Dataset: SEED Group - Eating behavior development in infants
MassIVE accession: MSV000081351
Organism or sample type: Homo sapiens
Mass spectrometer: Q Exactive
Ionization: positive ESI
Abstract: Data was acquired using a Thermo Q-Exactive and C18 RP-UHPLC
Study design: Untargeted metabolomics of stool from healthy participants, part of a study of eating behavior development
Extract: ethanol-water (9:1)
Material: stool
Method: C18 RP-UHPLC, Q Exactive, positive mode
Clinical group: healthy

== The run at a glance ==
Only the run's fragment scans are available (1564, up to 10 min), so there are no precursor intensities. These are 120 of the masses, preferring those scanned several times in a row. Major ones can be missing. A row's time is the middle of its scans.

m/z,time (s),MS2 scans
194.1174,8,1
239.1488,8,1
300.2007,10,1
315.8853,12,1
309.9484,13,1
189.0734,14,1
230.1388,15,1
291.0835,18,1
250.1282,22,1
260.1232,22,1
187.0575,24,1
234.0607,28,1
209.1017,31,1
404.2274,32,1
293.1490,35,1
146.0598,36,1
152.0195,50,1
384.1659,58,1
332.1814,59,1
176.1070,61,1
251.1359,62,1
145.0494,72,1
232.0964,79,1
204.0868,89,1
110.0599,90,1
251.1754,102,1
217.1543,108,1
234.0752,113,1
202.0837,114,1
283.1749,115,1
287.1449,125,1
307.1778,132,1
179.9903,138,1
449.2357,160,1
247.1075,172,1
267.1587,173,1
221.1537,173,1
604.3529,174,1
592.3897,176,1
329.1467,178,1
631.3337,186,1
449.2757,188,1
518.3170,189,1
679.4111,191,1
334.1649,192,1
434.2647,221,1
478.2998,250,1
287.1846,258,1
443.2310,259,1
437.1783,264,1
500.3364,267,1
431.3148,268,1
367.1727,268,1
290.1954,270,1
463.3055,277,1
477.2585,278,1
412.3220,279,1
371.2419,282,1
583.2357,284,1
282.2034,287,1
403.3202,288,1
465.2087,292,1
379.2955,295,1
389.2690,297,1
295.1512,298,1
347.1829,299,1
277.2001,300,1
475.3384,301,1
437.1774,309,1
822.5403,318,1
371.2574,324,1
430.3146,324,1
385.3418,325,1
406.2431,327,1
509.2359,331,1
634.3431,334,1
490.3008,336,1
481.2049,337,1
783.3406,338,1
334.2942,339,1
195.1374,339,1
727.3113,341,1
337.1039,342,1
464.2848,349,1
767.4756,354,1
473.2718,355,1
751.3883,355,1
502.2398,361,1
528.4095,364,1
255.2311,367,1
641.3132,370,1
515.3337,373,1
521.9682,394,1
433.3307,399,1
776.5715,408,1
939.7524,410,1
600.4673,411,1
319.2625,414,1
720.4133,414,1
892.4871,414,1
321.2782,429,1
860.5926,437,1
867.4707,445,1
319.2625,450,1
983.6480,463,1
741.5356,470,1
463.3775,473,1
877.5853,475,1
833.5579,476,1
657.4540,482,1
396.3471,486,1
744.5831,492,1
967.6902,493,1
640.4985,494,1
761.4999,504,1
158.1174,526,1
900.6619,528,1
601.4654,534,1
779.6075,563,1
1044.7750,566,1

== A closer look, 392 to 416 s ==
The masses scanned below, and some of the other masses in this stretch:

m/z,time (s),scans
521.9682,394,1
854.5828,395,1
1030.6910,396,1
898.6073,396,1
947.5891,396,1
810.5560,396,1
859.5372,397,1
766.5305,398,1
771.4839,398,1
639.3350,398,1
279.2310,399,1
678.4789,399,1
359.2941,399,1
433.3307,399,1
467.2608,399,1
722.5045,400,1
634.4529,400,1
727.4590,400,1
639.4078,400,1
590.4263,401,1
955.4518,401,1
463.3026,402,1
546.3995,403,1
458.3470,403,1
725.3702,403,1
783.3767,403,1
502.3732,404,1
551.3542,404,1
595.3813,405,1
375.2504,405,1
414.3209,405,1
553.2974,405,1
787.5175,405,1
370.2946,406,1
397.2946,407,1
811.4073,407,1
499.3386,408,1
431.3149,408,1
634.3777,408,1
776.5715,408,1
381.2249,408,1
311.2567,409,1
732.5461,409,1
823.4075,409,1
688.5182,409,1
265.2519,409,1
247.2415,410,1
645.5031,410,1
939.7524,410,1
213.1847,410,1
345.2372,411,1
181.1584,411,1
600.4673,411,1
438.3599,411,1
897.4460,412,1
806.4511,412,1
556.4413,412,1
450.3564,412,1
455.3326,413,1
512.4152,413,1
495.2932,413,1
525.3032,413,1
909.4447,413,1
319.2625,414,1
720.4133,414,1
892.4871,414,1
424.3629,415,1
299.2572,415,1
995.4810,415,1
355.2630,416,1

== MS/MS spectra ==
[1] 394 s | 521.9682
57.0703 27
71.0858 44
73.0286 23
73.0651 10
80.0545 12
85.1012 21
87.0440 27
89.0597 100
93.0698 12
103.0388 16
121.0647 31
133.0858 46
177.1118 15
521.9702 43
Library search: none. No formula scored well. Low-mass fragments fit 103.0388 C4H7O3+, 93.0698 C7H9+, 89.0597 C4H9O2+, 87.0440 C4H7O2+, 85.1012 C6H13+, 73.0651 C4H9O+, 73.0286 C3H5O2+, 71.0858 C5H11+, 57.0703 C4H9+. Often a marker: 89.0597 (polyethylene glycol unit); isomers are possible.

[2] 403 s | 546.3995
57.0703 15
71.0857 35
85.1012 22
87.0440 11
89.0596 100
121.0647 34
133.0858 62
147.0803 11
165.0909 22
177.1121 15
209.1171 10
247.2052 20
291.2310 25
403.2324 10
Tentatively CCCCCCCCCc1ccc(OCCOCCOCCOCCOCCOCCOCCO)cc1 or a related isomer (C29H52O8, [M+NH4]+). Likely class: Benzene and substituted derivatives.
Peak formulas, by exact mass: m/z 57.0703 C4H9+ | m/z 71.0857 C5H11+ | m/z 85.1012 C6H13+ | m/z 87.0440 C4H7O2+ | m/z 121.0647 C8H9O+ | m/z 147.0803 C10H11O+ | m/z 165.0909 C10H13O2+ | m/z 209.1171 C12H17O3+ | m/z 247.2052 C17H27O+ | m/z 291.2310 C19H31O2+ | m/z 403.2324 C20H35O8+
Chance of each structure for C29H52O8 [M+NH4]+: CCCCCCCCCc1ccc(OCCOCCOCCOCCOCCOCCOCCO)cc1, p=0.22 | CCCCCCC(C)(C)c1ccc(OCCOCCOCCOCCOCCOCCOCCO)cc1, p=0.18 | something else, p=0.60

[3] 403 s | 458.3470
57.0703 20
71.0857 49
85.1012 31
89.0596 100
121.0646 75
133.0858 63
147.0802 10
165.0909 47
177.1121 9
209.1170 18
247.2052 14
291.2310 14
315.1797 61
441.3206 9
C25H48NO6+; most likely C25H44O6 as [M+NH4]+. No structure assigned. Likely class: Benzene and substituted derivatives.
Peak formulas, by exact mass: m/z 57.0703 C4H9+ | m/z 71.0857 C5H11+ | m/z 85.1012 C6H13+ | m/z 121.0646 C8H9O+ | m/z 147.0802 C10H11O+ | m/z 165.0909 C10H13O2+ | m/z 209.1170 C12H17O3+ | m/z 247.2052 C17H27O+ | m/z 315.1797 C16H27O6+ | m/z 441.3206 C25H45O6+ (loss of NH3)
Chance of each structure for C25H44O6 [M+NH4]+: CCCCCCC(C)(C)c1ccc(OCCOCCOCCOCCOCCO)cc1, p=0.28 | CCCCCCCCCc1ccc(OCCOCCOCCOCCOCCO)cc1, p=0.14 | something else, p=0.58

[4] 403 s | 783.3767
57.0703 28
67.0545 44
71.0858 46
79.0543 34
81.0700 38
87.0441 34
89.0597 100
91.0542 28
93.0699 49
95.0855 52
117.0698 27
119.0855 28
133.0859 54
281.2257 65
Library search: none. No formula scored well. Low-mass fragments fit 119.0855 C9H11+, 117.0698 C9H9+, 95.0855 C7H11+, 93.0699 C7H9+, 91.0542 C7H7+, 89.0597 C4H9O2+, 87.0441 C4H7O2+, 81.0700 C6H9+, 79.0543 C6H7+, 71.0858 C5H11+, 67.0545 C5H7+, 57.0703 C4H9+. Often a marker: 91.0542 (benzyl or tropylium), 89.0597 (polyethylene glycol unit); isomers are possible.

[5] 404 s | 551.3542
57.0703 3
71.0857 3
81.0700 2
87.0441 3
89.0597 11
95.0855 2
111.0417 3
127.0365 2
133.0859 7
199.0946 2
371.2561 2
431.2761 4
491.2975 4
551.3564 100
Appears at about the same time as scan 2, and together they fit one molecule, C29H52O8, as [M+NH4]+ there and [M+Na]+ here. The ion is then C29H52NaO8+.
Peak formulas, by exact mass: m/z 57.0703 C4H9+ | m/z 71.0857 C5H11+ | m/z 81.0700 C6H9+ | m/z 87.0441 C4H7O2+ | m/z 95.0855 C7H11+ | m/z 111.0417 C4H8NaO2+ | m/z 127.0365 C4H8NaO3+ | m/z 199.0946 C8H16NaO4+ | m/z 371.2561 C22H36NaO3+ | m/z 431.2761 C24H40NaO5+ | m/z 491.2975 C26H44NaO7+ (loss of C3H8O) | m/z 551.3564 C29H52NaO8+ precursor
Chance of each structure for C29H52O8 [M+Na]+: CCCCCCCCCc1ccc(OCCOCCOCCOCCOCCOCCOCCO)cc1, p=0.06 | CCCCCCC(C)(C)c1ccc(OCCOCCOCCOCCOCCOCCOCCO)cc1, p=0.05 | something else, p=0.89

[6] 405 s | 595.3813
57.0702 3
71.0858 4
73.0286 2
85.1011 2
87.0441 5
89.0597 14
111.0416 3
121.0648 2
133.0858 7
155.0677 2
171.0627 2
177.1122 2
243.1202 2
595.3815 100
Likely CCCCCCCCCc1ccc(OCCOCCOCCOCCOCCOCCOCCOCCO)cc1 (C31H56O9, [M+Na]+).
Peak formulas, by exact mass: m/z 57.0702 C4H9+ (piece *CCCC) | m/z 71.0858 C5H11+ (piece *CCCCC) | m/z 73.0286 C3H5O2+ | m/z 85.1011 C6H13+ (piece *CCCCCC) | m/z 87.0441 C4H7O2+ | m/z 111.0416 C4H8NaO2+ | m/z 121.0648 C8H9O+ | m/z 155.0677 C6H12NaO3+ | m/z 171.0627 C6H12NaO4+ | m/z 243.1202 C10H20NaO5+ | m/z 595.3815 C31H56NaO9+ precursor
Chance of each structure for C31H56O9 [M+Na]+: CCCCCCCCCc1ccc(OCCOCCOCCOCCOCCOCCOCCOCCO)cc1, p=0.72 | something else, p=0.28

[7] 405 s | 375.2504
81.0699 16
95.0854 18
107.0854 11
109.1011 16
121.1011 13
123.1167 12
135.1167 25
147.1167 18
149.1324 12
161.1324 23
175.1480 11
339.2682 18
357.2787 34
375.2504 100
Tentative composition C23H35O4+. A better scan would help confirm this.
Peak formulas, by exact mass: m/z 81.0699 C6H9+ | m/z 95.0854 C7H11+ | m/z 107.0854 C8H11+ | m/z 109.1011 C8H13+ | m/z 121.1011 C9H13+ | m/z 123.1167 C9H15+ | m/z 135.1167 C10H15+ | m/z 147.1167 C11H15+ | m/z 149.1324 C11H17+ | m/z 161.1324 C12H17+ | m/z 175.1480 C13H19+ | m/z 375.2504 C23H35O4+ precursor

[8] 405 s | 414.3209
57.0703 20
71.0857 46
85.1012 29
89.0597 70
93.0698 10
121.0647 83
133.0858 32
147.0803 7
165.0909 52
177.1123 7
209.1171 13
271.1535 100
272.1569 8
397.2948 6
Tentatively nonoxynol 4, CCCCCCCCCc1ccc(OCCOCCOCCOCCO)cc1 or a related isomer (C23H40O5, [M+NH4]+).
Peak formulas, by exact mass: m/z 57.0703 C4H9+ | m/z 71.0857 C5H11+ | m/z 85.1012 C6H13+ | m/z 93.0698 C7H9+ | m/z 121.0647 C8H9O+ | m/z 147.0803 C10H11O+ | m/z 165.0909 C10H13O2+ | m/z 209.1171 C12H17O3+ | m/z 271.1535 C14H23O5+ | m/z 397.2948 C23H41O5+ (loss of NH3)

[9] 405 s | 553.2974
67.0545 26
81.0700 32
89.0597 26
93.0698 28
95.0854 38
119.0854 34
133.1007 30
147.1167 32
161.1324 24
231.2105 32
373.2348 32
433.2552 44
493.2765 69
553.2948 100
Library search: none. Candidate ion formulas, none certain: C27H46NaO10+ 0.23. Losses from the precursor: C2H4O2 to 493.2765, C6H12O6 to 373.2348. Low-mass fragments fit 161.1324 C12H17+, 147.1167 C11H15+, 119.0854 C9H11+, 95.0854 C7H11+, 93.0698 C7H9+, 89.0597 C4H9O2+, 81.0700 C6H9+, 67.0545 C5H7+. Often a marker: 89.0597 (polyethylene glycol unit); isomers are possible.

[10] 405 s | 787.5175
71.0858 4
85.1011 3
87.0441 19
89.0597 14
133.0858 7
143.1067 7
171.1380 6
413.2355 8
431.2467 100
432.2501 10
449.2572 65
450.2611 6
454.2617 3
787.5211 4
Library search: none. No formula scored well. Low-mass fragments fit 143.1067 C8H15O2+, 89.0597 C4H9O2+, 87.0441 C4H7O2+.

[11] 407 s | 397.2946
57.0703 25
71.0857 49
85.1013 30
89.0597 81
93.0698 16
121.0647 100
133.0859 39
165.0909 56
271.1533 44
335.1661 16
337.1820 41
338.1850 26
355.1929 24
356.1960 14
Comes out with scan 8, and together they fit one molecule, C23H40O5, as [M+NH4]+ there and [M+H]+ here. So this ion is probably C23H41O5+.
Peak formulas, by exact mass: m/z 57.0703 C4H9+ | m/z 71.0857 C5H11+ | m/z 85.1013 C6H13+ | m/z 93.0698 C7H9+ | m/z 121.0647 C8H9O+ | m/z 165.0909 C10H13O2+ | m/z 271.1533 C14H23O5+
Chance of each structure for C23H40O5 [M+H]+: CCCCCCC(C)(C)c1ccc(OCCOCCOCCOCCO)cc1, p=0.17 | nonoxynol 4, CCCCCCCCCc1ccc(OCCOCCOCCOCCO)cc1, p=0.15 | something else, p=0.68

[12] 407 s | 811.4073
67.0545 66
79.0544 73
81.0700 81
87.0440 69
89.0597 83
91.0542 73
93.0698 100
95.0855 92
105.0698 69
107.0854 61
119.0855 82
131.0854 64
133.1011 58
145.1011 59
C39H64NaO16+; most likely C39H64O16 as [M+Na]+. No structure assigned. This ion alone may not settle the call.
Peak formulas, by exact mass: m/z 67.0545 C5H7+ | m/z 79.0544 C6H7+ | m/z 81.0700 C6H9+ | m/z 87.0440 C4H7O2+ | m/z 89.0597 C4H9O2+ | m/z 91.0542 C7H7+ | m/z 93.0698 C7H9+ | m/z 95.0855 C7H11+ | m/z 105.0698 C8H9+ | m/z 107.0854 C8H11+ | m/z 119.0855 C9H11+ | m/z 131.0854 C10H11+ | m/z 145.1011 C11H13+

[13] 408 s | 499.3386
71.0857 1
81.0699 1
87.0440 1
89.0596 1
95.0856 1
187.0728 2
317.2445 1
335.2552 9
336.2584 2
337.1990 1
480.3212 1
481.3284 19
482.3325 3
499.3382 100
C29H48NaO5+; most likely C29H48O5 as [M+Na]+. No structure assigned. Likely class: Prenol lipids.
Peak formulas, by exact mass: m/z 71.0857 C5H11+ | m/z 81.0699 C6H9+ | m/z 87.0440 C4H7O2+ | m/z 95.0856 C7H11+ | m/z 187.0728 C10H12NaO2+ | m/z 317.2445 C19H34NaO2+ | m/z 335.2552 C19H36NaO3+ | m/z 481.3284 C29H46NaO4+ (loss of H2O) | m/z 499.3382 C29H48NaO5+ precursor
Chance of each structure for C29H48O5 [M+Na]+: CC1=C(C)C(=O)C(CCC(C)(O)CCCC(C)CCCC(C)CCCC(C)C(=O)O)=C(C)C1=O, p=0.21 | Cc1c(C)c2c(c(C)c1O)CCC(C)(CCCC(C)CCCC(C)(O)CCCC(C)C(=O)O)O2 (in silico), p=0.09 | something else, p=0.70

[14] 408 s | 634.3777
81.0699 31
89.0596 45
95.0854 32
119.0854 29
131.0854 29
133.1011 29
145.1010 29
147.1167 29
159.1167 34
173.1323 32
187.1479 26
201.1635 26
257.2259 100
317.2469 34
Tentative composition C31H56NO12+. This spectrum alone may not be enough to confirm it.
Peak formulas, by exact mass: m/z 81.0699 C6H9+ | m/z 89.0596 C4H9O2+ | m/z 95.0854 C7H11+ | m/z 119.0854 C9H11+ | m/z 131.0854 C10H11+ | m/z 145.1010 C11H13+ | m/z 147.1167 C11H15+ | m/z 159.1167 C12H15+ | m/z 173.1323 C13H17+ | m/z 187.1479 C14H19+ | m/z 201.1635 C15H21+ | m/z 257.2259 C19H29+ | m/z 317.2469 C21H33O2+

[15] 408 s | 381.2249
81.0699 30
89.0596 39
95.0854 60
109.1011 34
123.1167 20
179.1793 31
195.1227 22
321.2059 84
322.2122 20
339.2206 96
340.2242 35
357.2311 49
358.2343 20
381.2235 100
C19H34NaO6+; most likely C19H34O6 as [M+Na]+. No structure assigned.
Peak formulas, by exact mass: m/z 81.0699 C6H9+ | m/z 89.0596 C4H9O2+ | m/z 95.0854 C7H11+ | m/z 109.1011 C8H13+ | m/z 123.1167 C9H15+ | m/z 179.1793 C13H23+ | m/z 195.1227 C8H19O5+ | m/z 321.2059 C19H29O4+ | m/z 381.2235 C19H34NaO6+ precursor
Chance of each structure for C19H34O6 [M+Na]+: CCCCCCCCCCC(OC(C)=O)C(COC(C)=O)OC(C)=O (in silico), p=0.10 | (8,10-diacetyloxy-5,7,9-trimethyldecyl) acetate, CC(=O)OCCCCC(C)CC(C)C(OC(C)=O)C(C)COC(C)=O, p=0.07 | 2,2-bis(acetyloxymethyl)undecyl acetate, CCCCCCCCCC(COC(C)=O)(COC(C)=O)COC(C)=O, p=0.03 | something else, p=0.80

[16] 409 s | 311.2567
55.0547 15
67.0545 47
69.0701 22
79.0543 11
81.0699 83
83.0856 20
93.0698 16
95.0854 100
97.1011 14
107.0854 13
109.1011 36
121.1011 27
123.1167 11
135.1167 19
Composition C19H35O3+; not identified further. Likely class: Fatty Acyls.
Peak formulas, by exact mass: m/z 55.0547 C4H7+ | m/z 67.0545 C5H7+ | m/z 69.0701 C5H9+ | m/z 79.0543 C6H7+ | m/z 81.0699 C6H9+ | m/z 83.0856 C6H11+ | m/z 93.0698 C7H9+ | m/z 95.0854 C7H11+ | m/z 97.1011 C7H13+ | m/z 107.0854 C8H11+ | m/z 109.1011 C8H13+ | m/z 121.1011 C9H13+ | m/z 123.1167 C9H15+ | m/z 135.1167 C10H15+

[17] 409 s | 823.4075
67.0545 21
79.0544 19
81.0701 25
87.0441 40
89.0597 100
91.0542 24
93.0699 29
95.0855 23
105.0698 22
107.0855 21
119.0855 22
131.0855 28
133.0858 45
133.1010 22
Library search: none. No formula scored well. Low-mass fragments fit 131.0855 C10H11+, 119.0855 C9H11+, 107.0855 C8H11+, 105.0698 C8H9+, 95.0855 C7H11+, 93.0699 C7H9+, 91.0542 C7H7+, 89.0597 C4H9O2+, 87.0441 C4H7O2+, 81.0701 C6H9+, 79.0544 C6H7+, 67.0545 C5H7+. Often a marker: 91.0542 (benzyl or tropylium), 89.0597 (polyethylene glycol unit); isomers are possible.

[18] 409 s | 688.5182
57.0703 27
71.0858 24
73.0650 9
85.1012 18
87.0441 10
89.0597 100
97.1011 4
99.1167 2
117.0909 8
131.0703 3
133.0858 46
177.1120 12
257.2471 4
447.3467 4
Tentatively CCCCCCCCCCCCOCCOCCOCCOCCOCCOCCOCCOCCOCCOCCOCCO or a related isomer (C34H70O12, [M+NH4]+). Likely class: Organooxygen compounds.
Peak formulas, by exact mass: m/z 57.0703 C4H9+ | m/z 71.0858 C5H11+ | m/z 73.0650 C4H9O+ | m/z 85.1012 C6H13+ | m/z 87.0441 C4H7O2+ | m/z 89.0597 C4H9O2+ | m/z 117.0909 C6H13O2+ | m/z 177.1120 C8H17O4+

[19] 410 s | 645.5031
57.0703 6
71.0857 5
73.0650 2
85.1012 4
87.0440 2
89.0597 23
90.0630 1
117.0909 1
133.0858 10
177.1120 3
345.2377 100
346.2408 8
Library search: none. Candidate ion formulas, none certain: C35H69N2O8+ 0.56. Assuming C35H69N2O8+: assigned ions: 345.2377 C17H33N2O5+, 71.0857 C5H11+, 57.0703 C4H9+.

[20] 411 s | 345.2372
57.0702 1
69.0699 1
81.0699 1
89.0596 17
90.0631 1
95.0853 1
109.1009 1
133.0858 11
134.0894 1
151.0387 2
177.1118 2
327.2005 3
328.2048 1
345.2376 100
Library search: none. No formula scored well. Low-mass fragments fit 95.0853 C7H11+, 89.0596 C4H9O2+, 81.0699 C6H9+. Often a marker: 89.0596 (polyethylene glycol unit); isomers are possible.

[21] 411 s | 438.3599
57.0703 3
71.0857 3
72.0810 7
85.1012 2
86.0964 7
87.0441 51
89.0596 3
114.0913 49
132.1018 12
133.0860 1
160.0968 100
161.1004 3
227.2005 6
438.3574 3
C26H48NO4+; most likely C26H47NO4 as [M+H]+. No structure assigned. Likely class: Carboxylic acids and derivatives.
Peak formulas, by exact mass: m/z 72.0810 C4H10N+ | m/z 86.0964 C5H12N+ | m/z 87.0441 C4H7O2+ | m/z 114.0913 C6H12NO+ | m/z 132.1018 C6H14NO2+ | m/z 160.0968 C7H14NO3+ | m/z 227.2005 C14H27O2+ | m/z 438.3574 C26H48NO4+ precursor

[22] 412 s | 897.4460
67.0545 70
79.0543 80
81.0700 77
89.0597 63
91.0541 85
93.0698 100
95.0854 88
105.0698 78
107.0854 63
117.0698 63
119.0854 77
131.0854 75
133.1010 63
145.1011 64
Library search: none. No formula scored well. Low-mass fragments fit 145.1011 C11H13+, 131.0854 C10H11+, 119.0854 C9H11+, 117.0698 C9H9+, 107.0854 C8H11+, 105.0698 C8H9+, 95.0854 C7H11+, 93.0698 C7H9+, 91.0541 C7H7+, 89.0597 C4H9O2+, 81.0700 C6H9+, 79.0543 C6H7+, 67.0545 C5H7+. Often a marker: 91.0541 (benzyl or tropylium), 89.0597 (polyethylene glycol unit); isomers are possible.

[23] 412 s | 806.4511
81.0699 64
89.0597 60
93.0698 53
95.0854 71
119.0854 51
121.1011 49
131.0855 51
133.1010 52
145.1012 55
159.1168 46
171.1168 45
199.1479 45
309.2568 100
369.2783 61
Comes out with scan 12, and the two masses fit one molecule, C39H64O16, as [M+Na]+ there and [M+NH4]+ here. That would make the ion C39H68NO16+.
Peak formulas, by exact mass: m/z 81.0699 C6H9+ | m/z 89.0597 C4H9O2+ | m/z 93.0698 C7H9+ | m/z 95.0854 C7H11+ | m/z 119.0854 C9H11+ | m/z 121.1011 C9H13+ | m/z 131.0855 C10H11+ | m/z 145.1012 C11H13+ | m/z 159.1168 C12H15+ | m/z 171.1168 C13H15+ | m/z 199.1479 C15H19+ | m/z 309.2568 C23H33+ | m/z 369.2783 C25H37O2+

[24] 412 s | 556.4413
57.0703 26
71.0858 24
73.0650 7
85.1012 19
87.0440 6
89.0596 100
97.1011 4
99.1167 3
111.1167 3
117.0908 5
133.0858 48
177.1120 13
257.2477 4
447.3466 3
Likely Octaethylene glycol monododecyl ether, CCCCCCCCCCCCOCCOCCOCCOCCOCCOCCOCCOCCO or a close isomer (C28H58O9, [M+NH4]+). Likely class: Organooxygen compounds.
Peak formulas, by exact mass: m/z 57.0703 C4H9+ | m/z 71.0858 C5H11+ | m/z 73.0650 C4H9O+ | m/z 85.1012 C6H13+ | m/z 87.0440 C4H7O2+ | m/z 89.0596 C4H9O2+ | m/z 117.0908 C6H13O2+ | m/z 177.1120 C8H17O4+ | m/z 257.2477 C16H33O2+

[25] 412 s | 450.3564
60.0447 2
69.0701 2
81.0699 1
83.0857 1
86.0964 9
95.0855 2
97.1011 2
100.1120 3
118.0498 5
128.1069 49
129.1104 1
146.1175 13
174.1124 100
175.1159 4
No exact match. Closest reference: FA 19:2 amide of leucine ([M+H]+ 408.3472), shifted by +42.0106 (+C2H2O). So [M+H]+ of C27H47NO4. The link is tentative.
Peak formulas, by exact mass: m/z 81.0699 C6H9+ | m/z 83.0857 C6H11+ | m/z 86.0964 C5H12N+ | m/z 95.0855 C7H11+ | m/z 97.1011 C7H13+ | m/z 128.1069 C7H14NO+ | m/z 174.1124 C8H16NO3+

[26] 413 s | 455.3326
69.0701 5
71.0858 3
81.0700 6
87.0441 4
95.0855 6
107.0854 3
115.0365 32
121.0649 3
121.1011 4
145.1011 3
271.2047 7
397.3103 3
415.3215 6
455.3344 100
C24H48NaO6+; most likely C24H48O6 as [M+Na]+. No structure assigned. A better scan would help confirm this.
Peak formulas, by exact mass: m/z 69.0701 C5H9+ | m/z 71.0858 C5H11+ | m/z 81.0700 C6H9+ | m/z 87.0441 C4H7O2+ | m/z 95.0855 C7H11+ | m/z 107.0854 C8H11+ | m/z 115.0365 C3H8NaO3+ | m/z 121.0649 C8H9O+ | m/z 121.1011 C9H13+ | m/z 145.1011 C11H13+ | m/z 455.3344 C24H48NaO6+ precursor

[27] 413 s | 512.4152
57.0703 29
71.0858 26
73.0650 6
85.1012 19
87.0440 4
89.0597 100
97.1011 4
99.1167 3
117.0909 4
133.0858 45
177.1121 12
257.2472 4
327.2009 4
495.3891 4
Tentatively Dodecylheptaglycol, CCCCCCCCCCCCOCCOCCOCCOCCOCCOCCOCCO or a related isomer (C26H54O8, [M+NH4]+). Likely class: Organooxygen compounds.
Peak formulas, by exact mass: m/z 57.0703 C4H9+ | m/z 71.0858 C5H11+ | m/z 73.0650 C4H9O+ | m/z 85.1012 C6H13+ | m/z 89.0597 C4H9O2+ | m/z 117.0909 C6H13O2+ | m/z 177.1121 C8H17O4+ | m/z 257.2472 C16H33O2+

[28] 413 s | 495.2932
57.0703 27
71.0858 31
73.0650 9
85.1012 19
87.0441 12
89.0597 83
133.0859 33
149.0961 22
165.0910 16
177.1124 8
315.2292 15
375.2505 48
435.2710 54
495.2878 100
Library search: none. No formula scored well. Losses from the precursor: C2H4O2 to 435.2710, C6H12O6 to 315.2292. Low-mass fragments fit 149.0961 C10H13O+, 89.0597 C4H9O2+, 87.0441 C4H7O2+, 85.1012 C6H13+, 73.0650 C4H9O+, 71.0858 C5H11+, 57.0703 C4H9+. Often a marker: 89.0597 (polyethylene glycol unit); isomers are possible.

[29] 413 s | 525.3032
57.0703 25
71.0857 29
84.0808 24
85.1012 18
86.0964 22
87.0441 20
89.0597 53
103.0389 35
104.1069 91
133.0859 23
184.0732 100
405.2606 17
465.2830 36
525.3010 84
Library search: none. No formula scored well. Losses from the precursor: C2H4O2 to 465.2830. Low-mass fragments fit 104.1069 C5H14NO+, 103.0389 C4H7O3+, 89.0597 C4H9O2+, 87.0441 C4H7O2+, 86.0964 C5H12N+, 85.1012 C6H13+, 84.0808 C5H10N+, 71.0857 C5H11+, 57.0703 C4H9+. Often a marker: 104.1069 (choline), 89.0597 (polyethylene glycol unit), 84.0808 (lysine or pipecolate immonium); isomers are possible.

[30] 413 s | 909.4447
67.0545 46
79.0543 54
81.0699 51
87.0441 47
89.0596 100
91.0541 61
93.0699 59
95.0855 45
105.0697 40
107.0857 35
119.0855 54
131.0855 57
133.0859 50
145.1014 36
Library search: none. No formula scored well. Low-mass fragments fit 145.1014 C11H13+, 131.0855 C10H11+, 119.0855 C9H11+, 107.0857 C8H11+, 105.0697 C8H9+, 95.0855 C7H11+, 93.0699 C7H9+, 91.0541 C7H7+, 89.0596 C4H9O2+, 87.0441 C4H7O2+, 81.0699 C6H9+, 79.0543 C6H7+, 67.0545 C5H7+. Often a marker: 91.0541 (benzyl or tropylium), 89.0596 (polyethylene glycol unit); isomers are possible.

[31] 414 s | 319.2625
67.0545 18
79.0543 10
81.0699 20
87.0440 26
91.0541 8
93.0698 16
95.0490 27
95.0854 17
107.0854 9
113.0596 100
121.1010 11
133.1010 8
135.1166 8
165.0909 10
Composition C21H35O2+; not identified further.
Peak formulas, by exact mass: m/z 67.0545 C5H7+ | m/z 79.0543 C6H7+ | m/z 81.0699 C6H9+ | m/z 87.0440 C4H7O2+ | m/z 91.0541 C7H7+ | m/z 93.0698 C7H9+ | m/z 95.0490 C6H7O+ | m/z 95.0854 C7H11+ | m/z 107.0854 C8H11+ | m/z 113.0596 C6H9O2+ | m/z 121.1010 C9H13+ | m/z 135.1166 C10H15+ | m/z 165.0909 C10H13O2+

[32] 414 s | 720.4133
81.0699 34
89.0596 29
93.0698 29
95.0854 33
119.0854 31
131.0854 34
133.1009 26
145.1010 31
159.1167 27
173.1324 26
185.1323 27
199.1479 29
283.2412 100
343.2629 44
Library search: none. Candidate ion formulas, none certain: C35H62NO14+ 0.20. Low-mass fragments fit 173.1324 C13H17+, 159.1167 C12H15+, 145.1010 C11H13+, 131.0854 C10H11+, 119.0854 C9H11+, 95.0854 C7H11+, 93.0698 C7H9+, 89.0596 C4H9O2+, 81.0699 C6H9+. Often a marker: 89.0596 (polyethylene glycol unit); isomers are possible.

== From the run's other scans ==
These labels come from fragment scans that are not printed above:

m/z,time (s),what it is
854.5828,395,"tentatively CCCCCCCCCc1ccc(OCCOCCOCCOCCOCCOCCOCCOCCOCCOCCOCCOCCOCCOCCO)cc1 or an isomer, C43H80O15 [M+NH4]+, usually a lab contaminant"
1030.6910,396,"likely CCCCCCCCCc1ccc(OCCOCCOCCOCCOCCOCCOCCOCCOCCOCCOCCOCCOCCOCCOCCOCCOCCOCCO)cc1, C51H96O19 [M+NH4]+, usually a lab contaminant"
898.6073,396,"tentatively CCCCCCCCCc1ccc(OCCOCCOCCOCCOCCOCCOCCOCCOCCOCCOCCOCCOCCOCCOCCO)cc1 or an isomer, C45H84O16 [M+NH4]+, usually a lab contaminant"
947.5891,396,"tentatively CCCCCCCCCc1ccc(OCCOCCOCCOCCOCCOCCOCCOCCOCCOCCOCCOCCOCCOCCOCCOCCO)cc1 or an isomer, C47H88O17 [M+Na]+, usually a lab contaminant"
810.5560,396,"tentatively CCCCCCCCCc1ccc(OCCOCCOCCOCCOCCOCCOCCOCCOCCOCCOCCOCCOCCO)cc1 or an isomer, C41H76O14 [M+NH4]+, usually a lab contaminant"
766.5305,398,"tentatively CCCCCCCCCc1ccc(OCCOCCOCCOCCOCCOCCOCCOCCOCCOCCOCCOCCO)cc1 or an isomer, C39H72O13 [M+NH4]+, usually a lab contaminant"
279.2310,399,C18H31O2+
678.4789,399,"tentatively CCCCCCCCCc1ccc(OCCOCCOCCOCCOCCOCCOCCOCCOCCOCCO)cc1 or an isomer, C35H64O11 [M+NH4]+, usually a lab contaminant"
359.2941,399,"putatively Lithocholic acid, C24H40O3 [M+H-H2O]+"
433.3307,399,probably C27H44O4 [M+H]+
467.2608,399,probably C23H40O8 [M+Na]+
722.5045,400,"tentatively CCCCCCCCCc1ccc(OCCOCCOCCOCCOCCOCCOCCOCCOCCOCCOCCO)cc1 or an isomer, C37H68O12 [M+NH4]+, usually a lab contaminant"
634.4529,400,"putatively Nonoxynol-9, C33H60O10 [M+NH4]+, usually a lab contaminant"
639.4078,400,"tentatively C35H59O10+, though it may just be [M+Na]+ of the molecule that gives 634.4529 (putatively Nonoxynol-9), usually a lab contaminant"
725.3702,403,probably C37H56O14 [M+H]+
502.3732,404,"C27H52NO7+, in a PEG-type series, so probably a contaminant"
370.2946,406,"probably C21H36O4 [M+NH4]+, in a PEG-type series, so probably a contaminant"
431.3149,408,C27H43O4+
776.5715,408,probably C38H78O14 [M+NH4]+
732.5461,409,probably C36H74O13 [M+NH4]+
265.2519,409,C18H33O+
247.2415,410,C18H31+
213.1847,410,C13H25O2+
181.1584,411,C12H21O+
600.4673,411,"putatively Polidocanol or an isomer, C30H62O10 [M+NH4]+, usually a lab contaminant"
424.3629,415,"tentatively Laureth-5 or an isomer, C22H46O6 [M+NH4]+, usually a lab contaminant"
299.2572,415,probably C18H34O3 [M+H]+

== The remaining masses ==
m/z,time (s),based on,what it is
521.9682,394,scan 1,unknown
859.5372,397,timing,"probably [M+Na]+ of the molecule that gives 854.5828 (C43H80O15), usually a lab contaminant"
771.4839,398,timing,"probably [M+Na]+ of the molecule that gives 766.5305 (C39H72O13), usually a lab contaminant"
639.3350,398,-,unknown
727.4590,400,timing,"probably [M+Na]+ of the molecule that gives 722.5045 (C37H68O12), usually a lab contaminant"
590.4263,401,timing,"probably [M+NH4]+ of the molecule that gives 595.3813 (likely CCCCCCCCCc1ccc(OCCOCCOCCOCCOCCOCCOCCOCCO)cc1), usually a lab contaminant"
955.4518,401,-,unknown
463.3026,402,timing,"probably [M+Na]+ of the molecule that gives 458.3470 (C25H44O6), in a PEG-type series, so probably a contaminant"
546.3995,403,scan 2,"tentatively CCCCCCCCCc1ccc(OCCOCCOCCOCCOCCOCCOCCO)cc1 or an isomer, C29H52O8 [M+NH4]+, usually a lab contaminant"
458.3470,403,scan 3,"probably C25H44O6 [M+NH4]+, in a PEG-type series, so probably a contaminant"
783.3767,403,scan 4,unknown
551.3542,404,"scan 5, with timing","probably [M+Na]+ of the molecule that gives 546.3995 (tentatively CCCCCCCCCc1ccc(OCCOCCOCCOCCOCCOCCOCCO)cc1 or an isomer), usually a lab contaminant"
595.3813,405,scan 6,"likely CCCCCCCCCc1ccc(OCCOCCOCCOCCOCCOCCOCCOCCO)cc1, C31H56O9 [M+Na]+, usually a lab contaminant"
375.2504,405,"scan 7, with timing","tentatively C23H35O4+, though it may just be [M+Na]+ of the molecule that gives 370.2946 (C21H36O4)"
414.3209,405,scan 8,"tentatively nonoxynol 4 or an isomer, C23H40O5 [M+NH4]+, usually a lab contaminant"
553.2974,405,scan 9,unknown
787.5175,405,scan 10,unknown
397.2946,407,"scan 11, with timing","probably [M+H]+ of the molecule that gives 414.3209 (tentatively nonoxynol 4 or an isomer), usually a lab contaminant"
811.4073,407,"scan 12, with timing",probably [M+Na]+ of the molecule that gives 806.4511 (C39H64O16)
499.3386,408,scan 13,probably C29H48O5 [M+Na]+
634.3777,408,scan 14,tentatively C31H56NO12+
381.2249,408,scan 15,probably C19H34O6 [M+Na]+
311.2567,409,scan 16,C19H35O3+
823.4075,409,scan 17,unknown
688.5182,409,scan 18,"tentatively CCCCCCCCCCCCOCCOCCOCCOCCOCCOCCOCCOCCOCCOCCOCCO or an isomer, C34H70O12 [M+NH4]+, usually a lab contaminant"
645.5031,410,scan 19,unknown
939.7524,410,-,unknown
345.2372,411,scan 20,unknown
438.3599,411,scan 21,probably C26H47NO4 [M+H]+
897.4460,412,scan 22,unknown
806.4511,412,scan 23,probably C39H64O16 [M+NH4]+
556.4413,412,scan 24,"likely Octaethylene glycol monododecyl ether or an isomer, C28H58O9 [M+NH4]+, usually a lab contaminant"
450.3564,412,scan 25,probably C27H47NO4 [M+H]+
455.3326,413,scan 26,probably C24H48O6 [M+Na]+
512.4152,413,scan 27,"tentatively Dodecylheptaglycol or an isomer, C26H54O8 [M+NH4]+, usually a lab contaminant"
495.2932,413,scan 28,unknown
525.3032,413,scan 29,unknown
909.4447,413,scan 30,unknown
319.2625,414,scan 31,C21H35O2+
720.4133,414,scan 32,unknown
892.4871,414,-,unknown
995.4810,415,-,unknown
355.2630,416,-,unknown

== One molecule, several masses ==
- At 395 s, 2 masses probably come from one molecule, tentatively CCCCCCCCCc1ccc(OCCOCCOCCOCCOCCOCCOCCOCCOCCOCCOCCOCCOCCOCCO)cc1 or an isomer (C43H80O15), usually a lab contaminant: 854.5828 [M+NH4]+ and 859.5372 [M+Na]+.
- At 398 s, 2 masses probably come from one molecule, tentatively CCCCCCCCCc1ccc(OCCOCCOCCOCCOCCOCCOCCOCCOCCOCCOCCOCCO)cc1 or an isomer (C39H72O13), usually a lab contaminant: 766.5305 [M+NH4]+ and 771.4839 [M+Na]+.
- At 400 s, 2 masses probably come from one molecule, tentatively CCCCCCCCCc1ccc(OCCOCCOCCOCCOCCOCCOCCOCCOCCOCCOCCO)cc1 or an isomer (C37H68O12), usually a lab contaminant: 722.5045 [M+NH4]+ and 727.4590 [M+Na]+.
- At 403 s, 2 masses probably come from one molecule, tentatively CCCCCCCCCc1ccc(OCCOCCOCCOCCOCCOCCOCCO)cc1 or an isomer (C29H52O8), usually a lab contaminant: 546.3995 [M+NH4]+ and 551.3542 [M+Na]+.
- At 403 s, 2 masses probably come from one molecule, C25H44O6, in a PEG-type series, so probably a contaminant: 458.3470 [M+NH4]+ and 463.3026 [M+Na]+.
- At 405 s, 2 masses probably come from one molecule, likely CCCCCCCCCc1ccc(OCCOCCOCCOCCOCCOCCOCCOCCO)cc1 (C31H56O9), usually a lab contaminant: 595.3813 [M+Na]+ and 590.4263 [M+NH4]+.
- At 405 s, 2 masses probably come from one molecule, tentatively nonoxynol 4 or an isomer (C23H40O5), usually a lab contaminant: 414.3209 [M+NH4]+ and 397.2946 [M+H]+.
- At 412 s, 2 masses probably come from one molecule, C39H64O16: 806.4511 [M+NH4]+ and 811.4073 [M+Na]+.